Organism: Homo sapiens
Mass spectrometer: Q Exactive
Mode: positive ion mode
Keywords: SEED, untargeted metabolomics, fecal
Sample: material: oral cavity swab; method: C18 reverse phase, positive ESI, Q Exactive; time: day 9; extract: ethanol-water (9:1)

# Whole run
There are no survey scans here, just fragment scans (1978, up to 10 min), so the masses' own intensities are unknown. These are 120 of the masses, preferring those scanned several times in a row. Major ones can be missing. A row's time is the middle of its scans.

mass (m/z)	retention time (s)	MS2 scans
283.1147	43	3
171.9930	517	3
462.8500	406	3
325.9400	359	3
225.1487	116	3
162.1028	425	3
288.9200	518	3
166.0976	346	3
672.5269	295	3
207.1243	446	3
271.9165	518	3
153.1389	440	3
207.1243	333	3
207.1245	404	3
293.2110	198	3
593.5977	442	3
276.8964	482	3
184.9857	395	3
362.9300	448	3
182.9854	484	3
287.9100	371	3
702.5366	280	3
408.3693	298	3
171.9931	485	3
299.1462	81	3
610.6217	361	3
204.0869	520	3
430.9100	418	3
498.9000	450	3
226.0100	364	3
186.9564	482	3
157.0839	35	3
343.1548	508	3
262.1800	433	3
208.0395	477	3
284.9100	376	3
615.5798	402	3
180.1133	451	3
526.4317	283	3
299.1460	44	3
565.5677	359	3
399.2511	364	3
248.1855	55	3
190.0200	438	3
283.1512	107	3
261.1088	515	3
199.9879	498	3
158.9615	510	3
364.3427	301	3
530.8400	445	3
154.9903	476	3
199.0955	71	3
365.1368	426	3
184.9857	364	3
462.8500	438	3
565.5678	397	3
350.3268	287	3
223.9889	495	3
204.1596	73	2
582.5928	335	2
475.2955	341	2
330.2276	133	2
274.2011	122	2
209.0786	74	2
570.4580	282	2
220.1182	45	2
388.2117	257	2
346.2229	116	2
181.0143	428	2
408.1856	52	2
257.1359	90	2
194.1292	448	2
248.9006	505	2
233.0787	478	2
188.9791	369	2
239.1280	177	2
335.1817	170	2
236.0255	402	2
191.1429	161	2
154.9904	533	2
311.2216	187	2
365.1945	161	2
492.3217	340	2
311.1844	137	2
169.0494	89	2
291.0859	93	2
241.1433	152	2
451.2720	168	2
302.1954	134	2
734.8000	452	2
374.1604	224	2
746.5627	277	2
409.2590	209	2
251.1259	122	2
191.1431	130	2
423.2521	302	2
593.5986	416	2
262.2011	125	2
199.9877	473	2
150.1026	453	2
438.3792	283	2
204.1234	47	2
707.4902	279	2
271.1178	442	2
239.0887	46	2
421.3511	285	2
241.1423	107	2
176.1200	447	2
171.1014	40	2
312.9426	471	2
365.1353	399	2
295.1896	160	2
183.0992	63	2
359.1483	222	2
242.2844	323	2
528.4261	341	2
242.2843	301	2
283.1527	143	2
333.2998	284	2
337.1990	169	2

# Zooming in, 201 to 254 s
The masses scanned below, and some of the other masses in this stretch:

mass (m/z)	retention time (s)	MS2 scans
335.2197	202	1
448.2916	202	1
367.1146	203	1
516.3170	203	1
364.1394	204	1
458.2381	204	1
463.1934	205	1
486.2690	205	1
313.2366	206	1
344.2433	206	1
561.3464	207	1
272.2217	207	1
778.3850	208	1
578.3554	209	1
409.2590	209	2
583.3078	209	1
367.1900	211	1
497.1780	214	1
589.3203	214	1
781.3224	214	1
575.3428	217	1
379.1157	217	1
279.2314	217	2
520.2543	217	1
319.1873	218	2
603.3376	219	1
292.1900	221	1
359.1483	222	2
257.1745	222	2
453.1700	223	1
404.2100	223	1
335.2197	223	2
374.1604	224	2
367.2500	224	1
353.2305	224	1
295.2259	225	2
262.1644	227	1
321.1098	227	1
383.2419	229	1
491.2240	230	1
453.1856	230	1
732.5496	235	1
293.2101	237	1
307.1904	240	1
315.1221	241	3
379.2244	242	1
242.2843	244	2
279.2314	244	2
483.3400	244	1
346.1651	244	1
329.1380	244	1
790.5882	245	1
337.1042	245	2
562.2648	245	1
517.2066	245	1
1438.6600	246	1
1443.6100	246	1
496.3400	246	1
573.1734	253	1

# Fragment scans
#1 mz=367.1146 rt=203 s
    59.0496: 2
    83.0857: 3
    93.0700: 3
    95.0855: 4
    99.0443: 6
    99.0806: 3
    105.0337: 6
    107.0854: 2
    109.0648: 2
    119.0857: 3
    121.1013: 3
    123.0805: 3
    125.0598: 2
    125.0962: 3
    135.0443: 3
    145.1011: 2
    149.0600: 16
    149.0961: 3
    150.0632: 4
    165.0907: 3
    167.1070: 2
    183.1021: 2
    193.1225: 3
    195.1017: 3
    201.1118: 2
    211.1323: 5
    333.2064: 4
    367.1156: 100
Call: Tentative composition C19H20NaO6+. This scan alone may not settle the call.
Peaks: m/z 59.0496 C3H7O+; m/z 83.0857 C6H11+; m/z 93.0700 C7H9+; m/z 95.0855 C7H11+; m/z 99.0443 C5H7O2+; m/z 99.0806 C6H11O+; m/z 105.0337 C7H5O+; m/z 107.0854 C8H11+; m/z 109.0648 C7H9O+; m/z 119.0857 C9H11+; m/z 121.1013 C9H13+; m/z 123.0805 C8H11O+; m/z 125.0598 C7H9O2+; m/z 125.0962 C8H13O+; m/z 135.0443 C8H7O2+; m/z 145.1011 C11H13+; m/z 149.0600 C9H9O2+; m/z 149.0961 C10H13O+; m/z 165.0907 C10H13O2+; m/z 167.1070 C10H15O2+; m/z 183.1021 C10H15O3+; m/z 193.1225 C12H17O2+; m/z 195.1017 C11H15O3+; m/z 367.1156 C19H20NaO6+ (precursor)

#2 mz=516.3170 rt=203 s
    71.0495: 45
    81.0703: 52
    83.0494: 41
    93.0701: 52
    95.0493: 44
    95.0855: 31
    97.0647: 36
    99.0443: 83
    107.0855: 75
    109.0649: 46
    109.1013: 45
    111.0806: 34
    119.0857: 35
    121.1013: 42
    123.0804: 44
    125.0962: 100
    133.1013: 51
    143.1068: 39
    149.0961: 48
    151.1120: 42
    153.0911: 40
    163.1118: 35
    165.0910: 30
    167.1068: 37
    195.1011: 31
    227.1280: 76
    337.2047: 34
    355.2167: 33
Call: Tentative composition C26H46NO9+.
Chance of each structure for C26H42O9 [M+NH4]+: 43% Pseudomonic acid D, CC(=CC(=O)OCCCCC=CCCC(=O)O)CC1OCC(CC2OC2C(C)C(C)O)C(O)C1O; 57% other
Peaks: m/z 71.0495 C4H7O+; m/z 81.0703 C6H9+; m/z 83.0494 C5H7O+; m/z 93.0701 C7H9+; m/z 95.0493 C6H7O+; m/z 95.0855 C7H11+; m/z 97.0647 C6H9O+; m/z 99.0443 C5H7O2+; m/z 107.0855 C8H11+; m/z 109.0649 C7H9O+; m/z 109.1013 C8H13+; m/z 111.0806 C7H11O+; m/z 119.0857 C9H11+; m/z 121.1013 C9H13+; m/z 123.0804 C8H11O+; m/z 125.0962 C8H13O+; m/z 133.1013 C10H13+; m/z 143.1068 C8H15O2+; m/z 149.0961 C10H13O+; m/z 151.1120 C10H15O+; m/z 153.0911 C9H13O2+; m/z 163.1118 C11H15O+; m/z 165.0910 C10H13O2+; m/z 167.1068 C10H15O2+; m/z 195.1011 C11H15O3+; m/z 227.1280 C12H19O4+

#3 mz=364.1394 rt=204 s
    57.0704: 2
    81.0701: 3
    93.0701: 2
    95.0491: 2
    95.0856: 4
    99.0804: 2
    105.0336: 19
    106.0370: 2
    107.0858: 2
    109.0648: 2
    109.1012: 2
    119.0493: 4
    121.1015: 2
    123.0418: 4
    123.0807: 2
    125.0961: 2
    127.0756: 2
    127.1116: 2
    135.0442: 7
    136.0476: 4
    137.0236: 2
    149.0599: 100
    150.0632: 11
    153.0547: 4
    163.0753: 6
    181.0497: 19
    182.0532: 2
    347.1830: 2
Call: C18H22NO7+; most likely C18H18O7 as [M+NH4]+. No structure assigned.
Peaks: m/z 105.0336 C7H5O+; m/z 119.0493 C8H7O+; m/z 135.0442 C8H7O2+; m/z 149.0599 C9H9O2+; m/z 153.0547 C8H9O3+; m/z 163.0753 C10H11O2+; m/z 181.0497 C9H9O4+

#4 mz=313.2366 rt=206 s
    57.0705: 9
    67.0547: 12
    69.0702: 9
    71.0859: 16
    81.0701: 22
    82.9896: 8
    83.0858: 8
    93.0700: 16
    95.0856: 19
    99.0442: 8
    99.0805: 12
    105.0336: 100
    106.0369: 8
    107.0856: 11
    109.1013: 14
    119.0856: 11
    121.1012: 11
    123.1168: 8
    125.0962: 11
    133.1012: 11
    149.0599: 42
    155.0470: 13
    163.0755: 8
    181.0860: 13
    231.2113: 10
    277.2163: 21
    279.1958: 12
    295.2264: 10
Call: C18H33O4+; most likely C18H32O4 as [M+H]+. No structure assigned.
Peaks: m/z 57.0705 C4H9+; m/z 67.0547 C5H7+; m/z 69.0702 C5H9+; m/z 71.0859 C5H11+; m/z 81.0701 C6H9+; m/z 83.0858 C6H11+; m/z 93.0700 C7H9+; m/z 95.0856 C7H11+; m/z 99.0442 C5H7O2+; m/z 99.0805 C6H11O+; m/z 105.0336 C7H5O+; m/z 107.0856 C8H11+; m/z 109.1013 C8H13+; m/z 119.0856 C9H11+; m/z 121.1012 C9H13+; m/z 123.1168 C9H15+; m/z 125.0962 C8H13O+; m/z 133.1012 C10H13+; m/z 149.0599 C9H9O2+; m/z 163.0755 C10H11O2+; m/z 231.2113 C17H27+; m/z 277.2163 C18H29O2+; m/z 279.1958 C17H27O3+; m/z 295.2264 C18H31O3+

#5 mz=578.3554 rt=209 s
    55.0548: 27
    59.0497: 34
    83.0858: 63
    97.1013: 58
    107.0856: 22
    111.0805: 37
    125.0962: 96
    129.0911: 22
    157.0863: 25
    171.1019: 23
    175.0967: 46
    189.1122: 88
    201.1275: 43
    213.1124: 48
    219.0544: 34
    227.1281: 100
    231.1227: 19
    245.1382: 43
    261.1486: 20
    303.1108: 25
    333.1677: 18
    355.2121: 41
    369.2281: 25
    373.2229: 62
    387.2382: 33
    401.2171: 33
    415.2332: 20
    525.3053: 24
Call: Composition C28H52NO11+; not identified further. Class: Glycerolipids.
Peaks: m/z 55.0548 C4H7+; m/z 59.0497 C3H7O+; m/z 83.0858 C6H11+; m/z 97.1013 C7H13+; m/z 107.0856 C8H11+; m/z 111.0805 C7H11O+; m/z 125.0962 C8H13O+; m/z 129.0911 C7H13O2+; m/z 157.0863 C8H13O3+; m/z 171.1019 C9H15O3+; m/z 175.0967 C8H15O4+; m/z 189.1122 C9H17O4+; m/z 201.1275 C14H17O+; m/z 213.1124 C11H17O4+; m/z 227.1281 C12H19O4+; m/z 231.1227 C11H19O5+; m/z 245.1382 C12H21O5+; m/z 261.1486 C16H21O3+; m/z 303.1108 C16H17NO5+•; m/z 355.2121 C19H31O6+; m/z 369.2281 C20H33O6+; m/z 373.2229 C19H33O7+; m/z 387.2382 C20H35O7+; m/z 401.2171 C20H33O8+; m/z 415.2332 C21H35O8+; m/z 525.3053 C28H45O9+

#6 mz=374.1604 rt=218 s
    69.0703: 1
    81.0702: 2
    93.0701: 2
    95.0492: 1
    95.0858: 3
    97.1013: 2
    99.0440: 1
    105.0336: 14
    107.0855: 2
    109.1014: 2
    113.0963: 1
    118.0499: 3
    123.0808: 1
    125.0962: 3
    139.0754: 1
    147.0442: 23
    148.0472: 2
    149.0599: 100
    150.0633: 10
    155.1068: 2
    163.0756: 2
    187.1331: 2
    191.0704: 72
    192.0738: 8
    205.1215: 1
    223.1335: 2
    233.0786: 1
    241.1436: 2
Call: C20H24NO6+; most likely C20H20O6 as [M+NH4]+. No structure assigned.
Peaks: m/z 105.0336 C7H5O+; m/z 147.0442 C9H7O2+; m/z 149.0599 C9H9O2+; m/z 191.0704 C11H11O3+

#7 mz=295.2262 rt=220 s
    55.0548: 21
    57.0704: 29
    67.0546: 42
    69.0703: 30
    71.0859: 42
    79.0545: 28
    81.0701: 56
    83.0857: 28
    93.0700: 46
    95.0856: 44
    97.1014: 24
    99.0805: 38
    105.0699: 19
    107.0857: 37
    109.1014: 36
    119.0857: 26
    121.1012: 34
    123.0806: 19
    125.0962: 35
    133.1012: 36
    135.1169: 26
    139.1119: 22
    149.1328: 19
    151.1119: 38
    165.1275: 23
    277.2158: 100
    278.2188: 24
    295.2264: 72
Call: Composition C18H31O3+; not identified further.
Peaks: m/z 55.0548 C4H7+; m/z 57.0704 C4H9+; m/z 67.0546 C5H7+; m/z 69.0703 C5H9+; m/z 71.0859 C5H11+; m/z 79.0545 C6H7+; m/z 81.0701 C6H9+; m/z 83.0857 C6H11+; m/z 93.0700 C7H9+; m/z 95.0856 C7H11+; m/z 97.1014 C7H13+; m/z 99.0805 C6H11O+; m/z 105.0699 C8H9+; m/z 107.0857 C8H11+; m/z 109.1014 C8H13+; m/z 119.0857 C9H11+; m/z 121.1012 C9H13+; m/z 123.0806 C8H11O+; m/z 125.0962 C8H13O+; m/z 133.1012 C10H13+; m/z 135.1169 C10H15+; m/z 139.1119 C9H15O+; m/z 149.1328 C11H17+; m/z 151.1119 C10H15O+; m/z 165.1275 C11H17O+; m/z 277.2158 C18H29O2+; m/z 295.2264 C18H31O3+ (precursor)

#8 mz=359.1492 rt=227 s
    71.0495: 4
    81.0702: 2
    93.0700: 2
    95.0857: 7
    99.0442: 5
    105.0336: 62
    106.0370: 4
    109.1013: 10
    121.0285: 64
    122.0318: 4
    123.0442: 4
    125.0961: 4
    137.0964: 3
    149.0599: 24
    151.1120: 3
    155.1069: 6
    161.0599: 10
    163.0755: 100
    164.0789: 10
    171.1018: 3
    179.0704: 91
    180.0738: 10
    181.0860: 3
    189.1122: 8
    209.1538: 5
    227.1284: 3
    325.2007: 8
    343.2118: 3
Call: C20H23O6+; most likely C20H22O6 as [M+H]+. No structure assigned. Class: Benzene and substituted derivatives.
Peaks: m/z 95.0857 C7H11+; m/z 99.0442 C5H7O2+; m/z 105.0336 C7H5O+; m/z 109.1013 C8H13+; m/z 121.0285 C7H5O2+; m/z 123.0442 C7H7O2+; m/z 125.0961 C8H13O+; m/z 149.0599 C9H9O2+; m/z 155.1069 C9H15O2+; m/z 161.0599 C10H9O2+; m/z 163.0755 C10H11O2+; m/z 179.0704 C10H11O3+; m/z 189.1122 C9H17O4+

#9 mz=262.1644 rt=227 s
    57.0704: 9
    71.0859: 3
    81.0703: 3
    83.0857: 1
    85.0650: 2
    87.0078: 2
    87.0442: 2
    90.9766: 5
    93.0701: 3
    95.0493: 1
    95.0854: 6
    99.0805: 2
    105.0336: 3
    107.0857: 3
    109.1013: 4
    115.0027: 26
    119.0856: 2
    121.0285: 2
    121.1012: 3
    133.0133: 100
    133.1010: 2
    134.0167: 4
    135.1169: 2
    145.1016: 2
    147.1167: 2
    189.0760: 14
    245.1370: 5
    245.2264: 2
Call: C12H24NO5+; most likely C12H20O5 as [M+NH4]+. No structure assigned.
Peaks: m/z 57.0704 C4H9+; m/z 95.0854 C7H11+; m/z 115.0027 C4H3O4+; m/z 133.0133 C4H5O5+; m/z 189.0760 C8H13O5+

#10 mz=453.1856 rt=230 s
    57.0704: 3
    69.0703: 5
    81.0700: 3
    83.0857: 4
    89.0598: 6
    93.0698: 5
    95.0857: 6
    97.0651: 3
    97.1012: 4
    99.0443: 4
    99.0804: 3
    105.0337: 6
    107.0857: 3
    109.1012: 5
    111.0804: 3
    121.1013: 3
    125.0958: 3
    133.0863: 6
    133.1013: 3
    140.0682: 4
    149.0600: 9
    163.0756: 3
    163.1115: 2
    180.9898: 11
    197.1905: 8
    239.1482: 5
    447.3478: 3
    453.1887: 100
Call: Tentative composition C24H30NaO7+. This ion alone may not settle the call.
Peaks: m/z 57.0704 C4H9+; m/z 69.0703 C5H9+; m/z 81.0700 C6H9+; m/z 83.0857 C6H11+; m/z 93.0698 C7H9+; m/z 95.0857 C7H11+; m/z 97.0651 C6H9O+; m/z 97.1012 C7H13+; m/z 99.0443 C5H7O2+; m/z 99.0804 C6H11O+; m/z 105.0337 C7H5O+; m/z 107.0857 C8H11+; m/z 109.1012 C8H13+; m/z 111.0804 C7H11O+; m/z 121.1013 C9H13+; m/z 125.0958 C8H13O+; m/z 133.1013 C10H13+; m/z 149.0600 C9H9O2+; m/z 163.0756 C10H11O2+; m/z 163.1115 C11H15O+; m/z 197.1905 C13H25O+; m/z 239.1482 C10H23O6+; m/z 453.1887 C24H30NaO7+ (precursor)

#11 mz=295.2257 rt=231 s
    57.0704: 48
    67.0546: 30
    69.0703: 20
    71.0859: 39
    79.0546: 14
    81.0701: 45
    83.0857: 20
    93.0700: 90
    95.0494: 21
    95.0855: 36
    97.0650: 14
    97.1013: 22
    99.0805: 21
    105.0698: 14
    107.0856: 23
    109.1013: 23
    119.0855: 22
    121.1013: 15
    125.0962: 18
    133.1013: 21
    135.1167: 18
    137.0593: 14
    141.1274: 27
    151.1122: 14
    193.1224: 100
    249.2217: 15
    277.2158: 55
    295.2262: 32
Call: Composition C18H31O3+; not identified further.
Peaks: m/z 57.0704 C4H9+; m/z 67.0546 C5H7+; m/z 69.0703 C5H9+; m/z 71.0859 C5H11+; m/z 79.0546 C6H7+; m/z 81.0701 C6H9+; m/z 83.0857 C6H11+; m/z 93.0700 C7H9+; m/z 95.0494 C6H7O+; m/z 95.0855 C7H11+; m/z 97.0650 C6H9O+; m/z 97.1013 C7H13+; m/z 99.0805 C6H11O+; m/z 105.0698 C8H9+; m/z 107.0856 C8H11+; m/z 109.1013 C8H13+; m/z 119.0855 C9H11+; m/z 121.1013 C9H13+; m/z 125.0962 C8H13O+; m/z 133.1013 C10H13+; m/z 135.1167 C10H15+; m/z 137.0593 C8H9O2+; m/z 141.1274 C9H17O+; m/z 151.1122 C10H15O+; m/z 193.1224 C12H17O2+; m/z 249.2217 C17H29O+; m/z 277.2158 C18H29O2+; m/z 295.2262 C18H31O3+ (precursor)

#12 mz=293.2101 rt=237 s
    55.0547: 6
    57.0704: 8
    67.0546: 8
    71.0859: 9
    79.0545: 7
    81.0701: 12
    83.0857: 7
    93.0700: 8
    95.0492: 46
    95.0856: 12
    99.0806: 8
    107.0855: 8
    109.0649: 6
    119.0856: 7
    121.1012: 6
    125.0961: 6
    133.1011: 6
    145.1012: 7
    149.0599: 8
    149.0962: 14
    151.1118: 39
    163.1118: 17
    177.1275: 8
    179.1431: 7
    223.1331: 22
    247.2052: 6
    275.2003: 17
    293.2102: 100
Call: Composition C18H29O3+; not identified further.
Peaks: m/z 55.0547 C4H7+; m/z 57.0704 C4H9+; m/z 67.0546 C5H7+; m/z 71.0859 C5H11+; m/z 79.0545 C6H7+; m/z 81.0701 C6H9+; m/z 83.0857 C6H11+; m/z 93.0700 C7H9+; m/z 95.0492 C6H7O+; m/z 95.0856 C7H11+; m/z 99.0806 C6H11O+; m/z 107.0855 C8H11+; m/z 109.0649 C7H9O+; m/z 119.0856 C9H11+; m/z 121.1012 C9H13+; m/z 125.0961 C8H13O+; m/z 133.1011 C10H13+; m/z 145.1012 C11H13+; m/z 149.0599 C9H9O2+; m/z 149.0962 C10H13O+; m/z 151.1118 C10H15O+; m/z 163.1118 C11H15O+; m/z 177.1275 C12H17O+; m/z 179.1431 C12H19O+; m/z 223.1331 C13H19O3+; m/z 247.2052 C17H27O+; m/z 275.2003 C18H27O2+; m/z 293.2102 C18H29O3+ (precursor)

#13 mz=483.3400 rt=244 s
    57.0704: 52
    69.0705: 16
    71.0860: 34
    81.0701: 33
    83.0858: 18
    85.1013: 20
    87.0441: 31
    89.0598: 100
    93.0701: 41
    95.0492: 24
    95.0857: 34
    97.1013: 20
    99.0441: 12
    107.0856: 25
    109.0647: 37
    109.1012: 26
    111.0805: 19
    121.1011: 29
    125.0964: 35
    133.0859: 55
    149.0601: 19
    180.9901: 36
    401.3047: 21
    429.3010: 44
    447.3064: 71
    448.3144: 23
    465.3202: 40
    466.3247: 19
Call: Fragments with one fitting formula: 125.0964 C8H13O+, 121.1011 C9H13+, 111.0805 C7H11O+, 109.1012 C8H13+, 107.0856 C8H11+, 99.0441 C5H7O2+, 97.1013 C7H13+, 95.0857 C7H11+, 95.0492 C6H7O+, 93.0701 C7H9+, 89.0598 C4H9O2+, 87.0441 C4H7O2+, 85.1013 C6H13+, 83.0858 C6H11+, 81.0701 C6H9+, 71.0860 C5H11+, 69.0705 C5H9+, 57.0704 C4H9+. Often a marker: 89.0598 (polyethylene glycol unit); isomers are possible. Formula: undetermined. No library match.

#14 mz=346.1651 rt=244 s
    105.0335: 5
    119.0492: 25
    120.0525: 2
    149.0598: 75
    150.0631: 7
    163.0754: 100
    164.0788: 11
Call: Tentatively 2-(2-benzoyloxyethoxy)ethyl 4-methylbenzoate, Cc1ccc(C(=O)OCCOCCOC(=O)c2ccccc2)cc1 or a related isomer (C19H20O5, [M+NH4]+). Class: Benzene and substituted derivatives.
Chance of each structure for C19H20O5 [M+NH4]+: 39% 2-(2-benzoyloxyethoxy)ethyl 4-methylbenzoate, Cc1ccc(C(=O)OCCOCCOC(=O)c2ccccc2)cc1; 4% Cc1cccc(C(=O)OCCOCCOC(=O)c2ccccc2)c1 (in silico); 57% other
Peaks: m/z 105.0335 C7H5O+; m/z 119.0492 C8H7O+; m/z 149.0598 C9H9O2+; m/z 163.0754 C10H11O2+

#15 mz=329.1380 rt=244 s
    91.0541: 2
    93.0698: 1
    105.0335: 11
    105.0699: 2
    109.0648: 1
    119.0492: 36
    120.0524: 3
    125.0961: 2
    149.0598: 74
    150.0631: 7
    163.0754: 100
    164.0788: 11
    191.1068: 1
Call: Appears at about the same time as scan 14, and together they fit one molecule, C19H20O5, as [M+NH4]+ there and [M+H]+ here. [M+H]+ of C19H20O5; best candidate, uncertain: 2-(2-benzoyloxyethoxy)ethyl 4-methylbenzoate, Cc1ccc(C(=O)OCCOCCOC(=O)c2ccccc2)cc1. Class: Benzene and substituted derivatives.
Chance of each structure for C19H20O5 [M+H]+: 62% 2-(2-benzoyloxyethoxy)ethyl 4-methylbenzoate, Cc1ccc(C(=O)OCCOCCOC(=O)c2ccccc2)cc1; 38% other
Peaks: m/z 105.0335 C7H5O+; m/z 119.0492 C8H7O+; m/z 149.0598 C9H9O2+; m/z 163.0754 C10H11O2+

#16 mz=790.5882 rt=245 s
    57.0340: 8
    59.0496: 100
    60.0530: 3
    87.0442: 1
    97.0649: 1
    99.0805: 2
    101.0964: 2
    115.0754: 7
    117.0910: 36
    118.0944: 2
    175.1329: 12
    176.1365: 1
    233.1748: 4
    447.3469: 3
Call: [M+NH4]+ of C39H80O14, probably CC(O)COC(C)COC(C)COC(C)COC(C)COC(C)COC(C)COC(C)COC(C)COC(C)COC(C)COC(C)COC(C)CO. Class: Organooxygen compounds.
Chance of each structure for C39H80O14 [M+NH4]+: 77% CC(O)COC(C)COC(C)COC(C)COC(C)COC(C)COC(C)COC(C)COC(C)COC(C)COC(C)COC(C)COC(C)CO; 23% other
Peaks: m/z 57.0340 C3H5O+; m/z 59.0496 C3H7O+; m/z 115.0754 C6H11O2+; m/z 117.0910 C6H13O2+; m/z 175.1329 C9H19O3+; m/z 233.1748 C12H25O4+

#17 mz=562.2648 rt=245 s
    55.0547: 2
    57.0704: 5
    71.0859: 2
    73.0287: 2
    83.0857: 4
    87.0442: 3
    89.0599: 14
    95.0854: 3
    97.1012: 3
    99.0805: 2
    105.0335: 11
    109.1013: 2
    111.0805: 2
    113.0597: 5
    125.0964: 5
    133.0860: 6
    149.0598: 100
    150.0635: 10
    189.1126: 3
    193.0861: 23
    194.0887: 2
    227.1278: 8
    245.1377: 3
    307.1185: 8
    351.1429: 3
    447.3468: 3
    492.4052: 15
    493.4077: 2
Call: Tentative composition C29H40NO10+.
Peaks: m/z 57.0704 C4H9+; m/z 83.0857 C6H11+; m/z 89.0599 C4H9O2+; m/z 105.0335 C7H5O+; m/z 113.0597 C6H9O2+; m/z 125.0964 C8H13O+; m/z 133.0860 C6H13O3+; m/z 149.0598 C9H9O2+; m/z 193.0861 C11H13O3+; m/z 227.1278 C12H19O4+; m/z 307.1185 C16H19O6+

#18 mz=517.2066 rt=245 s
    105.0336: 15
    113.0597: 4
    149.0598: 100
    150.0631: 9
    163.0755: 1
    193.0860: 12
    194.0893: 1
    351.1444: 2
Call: Tentative composition C27H33O10+. Class: Benzene and substituted derivatives.
Peaks: m/z 105.0336 C7H5O+; m/z 113.0597 C6H9O2+; m/z 149.0598 C9H9O2+; m/z 193.0860 C11H13O3+

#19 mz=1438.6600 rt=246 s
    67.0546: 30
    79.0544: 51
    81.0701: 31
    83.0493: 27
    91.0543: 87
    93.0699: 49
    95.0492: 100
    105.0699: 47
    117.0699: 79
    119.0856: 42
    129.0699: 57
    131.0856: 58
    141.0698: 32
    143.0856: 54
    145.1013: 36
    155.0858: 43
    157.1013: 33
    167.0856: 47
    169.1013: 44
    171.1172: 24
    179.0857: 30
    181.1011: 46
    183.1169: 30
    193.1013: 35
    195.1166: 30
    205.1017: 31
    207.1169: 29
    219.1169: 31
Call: Fragments with one fitting formula: 171.1172 C13H15+, 169.1013 C13H13+, 157.1013 C12H13+, 155.0858 C12H11+, 145.1013 C11H13+, 143.0856 C11H11+, 141.0698 C11H9+, 131.0856 C10H11+, 129.0699 C10H9+, 119.0856 C9H11+, 117.0699 C9H9+, 105.0699 C8H9+, 95.0492 C6H7O+, 93.0699 C7H9+, 91.0543 C7H7+, 83.0493 C5H7O+, 81.0701 C6H9+, 79.0544 C6H7+, 67.0546 C5H7+. Often a marker: 91.0543 (benzyl or tropylium); isomers are possible. Formula: undetermined. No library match.

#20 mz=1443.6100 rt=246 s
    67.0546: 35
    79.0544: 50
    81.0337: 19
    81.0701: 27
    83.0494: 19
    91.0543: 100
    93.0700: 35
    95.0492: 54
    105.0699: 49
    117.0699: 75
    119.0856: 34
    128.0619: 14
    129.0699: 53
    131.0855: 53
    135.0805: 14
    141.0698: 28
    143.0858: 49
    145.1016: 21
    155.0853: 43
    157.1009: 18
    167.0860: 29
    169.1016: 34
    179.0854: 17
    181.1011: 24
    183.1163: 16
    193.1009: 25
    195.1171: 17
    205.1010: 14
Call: Fragments with one fitting formula: 169.1016 C13H13+, 157.1009 C12H13+, 155.0853 C12H11+, 145.1016 C11H13+, 143.0858 C11H11+, 141.0698 C11H9+, 135.0805 C9H11O+, 131.0855 C10H11+, 129.0699 C10H9+, 119.0856 C9H11+, 117.0699 C9H9+, 105.0699 C8H9+, 95.0492 C6H7O+, 93.0700 C7H9+, 91.0543 C7H7+, 83.0494 C5H7O+, 81.0701 C6H9+, 81.0337 C5H5O+, 79.0544 C6H7+, 67.0546 C5H7+. Often a marker: 91.0543 (benzyl or tropylium); isomers are possible. Formula: undetermined. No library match.

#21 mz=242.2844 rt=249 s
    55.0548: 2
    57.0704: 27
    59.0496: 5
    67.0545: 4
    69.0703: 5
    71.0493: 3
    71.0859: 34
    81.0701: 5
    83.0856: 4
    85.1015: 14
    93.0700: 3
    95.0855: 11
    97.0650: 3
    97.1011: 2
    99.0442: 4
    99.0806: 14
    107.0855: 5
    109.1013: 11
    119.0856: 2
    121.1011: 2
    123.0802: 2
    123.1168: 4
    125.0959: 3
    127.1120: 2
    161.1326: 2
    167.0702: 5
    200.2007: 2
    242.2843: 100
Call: Composition C16H36N+; not identified further.
Peaks: m/z 55.0548 C4H7+; m/z 57.0704 C4H9+; m/z 69.0703 C5H9+; m/z 71.0859 C5H11+; m/z 83.0856 C6H11+; m/z 85.1015 C6H13+; m/z 97.1011 C7H13+; m/z 242.2843 C16H36N+ (precursor)

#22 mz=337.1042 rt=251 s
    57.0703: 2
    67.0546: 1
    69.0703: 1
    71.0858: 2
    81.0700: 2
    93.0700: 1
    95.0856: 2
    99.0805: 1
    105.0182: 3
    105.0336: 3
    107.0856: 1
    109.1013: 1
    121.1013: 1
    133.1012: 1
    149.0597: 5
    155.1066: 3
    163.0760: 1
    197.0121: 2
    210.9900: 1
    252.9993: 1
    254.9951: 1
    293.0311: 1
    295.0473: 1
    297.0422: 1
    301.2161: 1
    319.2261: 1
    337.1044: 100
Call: Tentative composition C18H18NaO5+. This scan alone may not settle the call.
Peaks: m/z 57.0703 C4H9+; m/z 67.0546 C5H7+; m/z 69.0703 C5H9+; m/z 71.0858 C5H11+; m/z 81.0700 C6H9+; m/z 93.0700 C7H9+; m/z 95.0856 C7H11+; m/z 99.0805 C6H11O+; m/z 105.0182 C3H5O4+; m/z 105.0336 C7H5O+; m/z 107.0856 C8H11+; m/z 109.1013 C8H13+; m/z 121.1013 C9H13+; m/z 133.1012 C10H13+; m/z 149.0597 C9H9O2+; m/z 163.0760 C10H11O2+; m/z 337.1044 C18H18NaO5+ (precursor)

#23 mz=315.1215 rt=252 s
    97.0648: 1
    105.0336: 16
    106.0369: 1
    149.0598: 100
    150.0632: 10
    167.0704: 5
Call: [M+H]+ of C18H18O5, probably Diethylene glycol dibenzoate, O=C(OCCOCCOC(=O)c1ccccc1)c1ccccc1.
Chance of each structure for C18H18O5 [M+H]+: 84% Diethylene glycol dibenzoate, O=C(OCCOCCOC(=O)c1ccccc1)c1ccccc1; 16% other
Peaks: m/z 105.0336 C7H5O+ benzoyl; m/z 149.0598 C9H9O2+; m/z 167.0704 C9H11O3+

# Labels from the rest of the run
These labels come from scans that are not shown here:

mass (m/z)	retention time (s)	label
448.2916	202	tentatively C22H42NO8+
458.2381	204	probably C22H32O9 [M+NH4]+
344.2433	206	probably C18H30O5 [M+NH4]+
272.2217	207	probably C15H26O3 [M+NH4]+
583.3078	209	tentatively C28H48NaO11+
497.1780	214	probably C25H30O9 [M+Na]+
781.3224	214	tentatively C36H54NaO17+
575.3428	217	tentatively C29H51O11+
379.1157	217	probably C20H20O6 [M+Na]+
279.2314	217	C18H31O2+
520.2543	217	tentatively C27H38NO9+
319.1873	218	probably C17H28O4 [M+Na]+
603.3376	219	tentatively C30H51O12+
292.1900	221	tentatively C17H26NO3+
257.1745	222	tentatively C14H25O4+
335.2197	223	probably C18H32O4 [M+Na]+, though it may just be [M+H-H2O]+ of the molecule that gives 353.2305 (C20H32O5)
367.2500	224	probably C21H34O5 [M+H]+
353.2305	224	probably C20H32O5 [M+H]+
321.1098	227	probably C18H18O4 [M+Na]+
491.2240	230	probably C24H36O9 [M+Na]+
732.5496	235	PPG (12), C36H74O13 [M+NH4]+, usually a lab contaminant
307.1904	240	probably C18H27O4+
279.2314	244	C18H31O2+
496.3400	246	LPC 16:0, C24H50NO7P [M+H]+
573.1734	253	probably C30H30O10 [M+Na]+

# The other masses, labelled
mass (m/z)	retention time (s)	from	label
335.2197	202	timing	probably [M+Na]+ of the molecule that gives 313.2366 (C18H32O4)
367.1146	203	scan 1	tentatively C19H20NaO6+
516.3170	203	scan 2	tentatively C26H46NO9+
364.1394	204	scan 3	probably C18H18O7 [M+NH4]+
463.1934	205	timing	probably [M+Na]+ of the molecule that gives 458.2381 (C22H32O9)
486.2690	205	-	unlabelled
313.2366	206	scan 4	probably C18H32O4 [M+H]+
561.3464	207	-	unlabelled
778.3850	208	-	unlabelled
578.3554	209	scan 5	C28H52NO11+
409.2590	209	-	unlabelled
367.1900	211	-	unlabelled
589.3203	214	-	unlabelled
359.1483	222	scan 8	probably C20H22O6 [M+H]+
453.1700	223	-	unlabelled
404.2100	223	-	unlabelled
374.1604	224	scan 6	probably C20H20O6 [M+NH4]+
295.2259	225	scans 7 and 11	C18H31O3+
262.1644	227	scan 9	probably C12H20O5 [M+NH4]+
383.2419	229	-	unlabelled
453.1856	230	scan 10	tentatively C24H30NaO7+
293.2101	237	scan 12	C18H29O3+
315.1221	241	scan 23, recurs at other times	likely Diethylene glycol dibenzoate, C18H18O5 [M+H]+, usually a lab contaminant (perhaps background, or a peak's tail)
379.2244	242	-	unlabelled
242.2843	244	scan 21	C16H36N+
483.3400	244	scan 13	unlabelled
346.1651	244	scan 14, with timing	probably [M+NH4]+ of the molecule that gives 329.1380 (tentatively 2-(2-benzoyloxyethoxy)ethyl 4-methylbenzoate), usually a lab contaminant
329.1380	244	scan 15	tentatively 2-(2-benzoyloxyethoxy)ethyl 4-methylbenzoate, C19H20O5 [M+H]+, usually a lab contaminant
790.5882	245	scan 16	likely CC(O)COC(C)COC(C)COC(C)COC(C)COC(C)COC(C)COC(C)COC(C)COC(C)COC(C)COC(C)COC(C)CO, C39H80O14 [M+NH4]+, usually a lab contaminant
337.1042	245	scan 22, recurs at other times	tentatively C18H18NaO5+ (perhaps background, or a peak's tail)
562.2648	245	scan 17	tentatively C29H40NO10+
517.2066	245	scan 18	tentatively C27H33O10+
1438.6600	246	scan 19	unlabelled
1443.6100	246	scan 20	unlabelled

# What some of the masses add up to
- At 204 s, 2 masses probably come from one molecule, C22H32O9: 458.2381 [M+NH4]+ and 463.1934 [M+Na]+.
- At 206 s, 2 masses probably come from one molecule, C18H32O4: 313.2366 [M+H]+ and 335.2197 [M+Na]+.
- At 244 s, 2 masses probably come from one molecule, tentatively 2-(2-benzoyloxyethoxy)ethyl 4-methylbenzoate (C19H20O5), usually a lab contaminant: 329.1380 [M+H]+ and 346.1651 [M+NH4]+.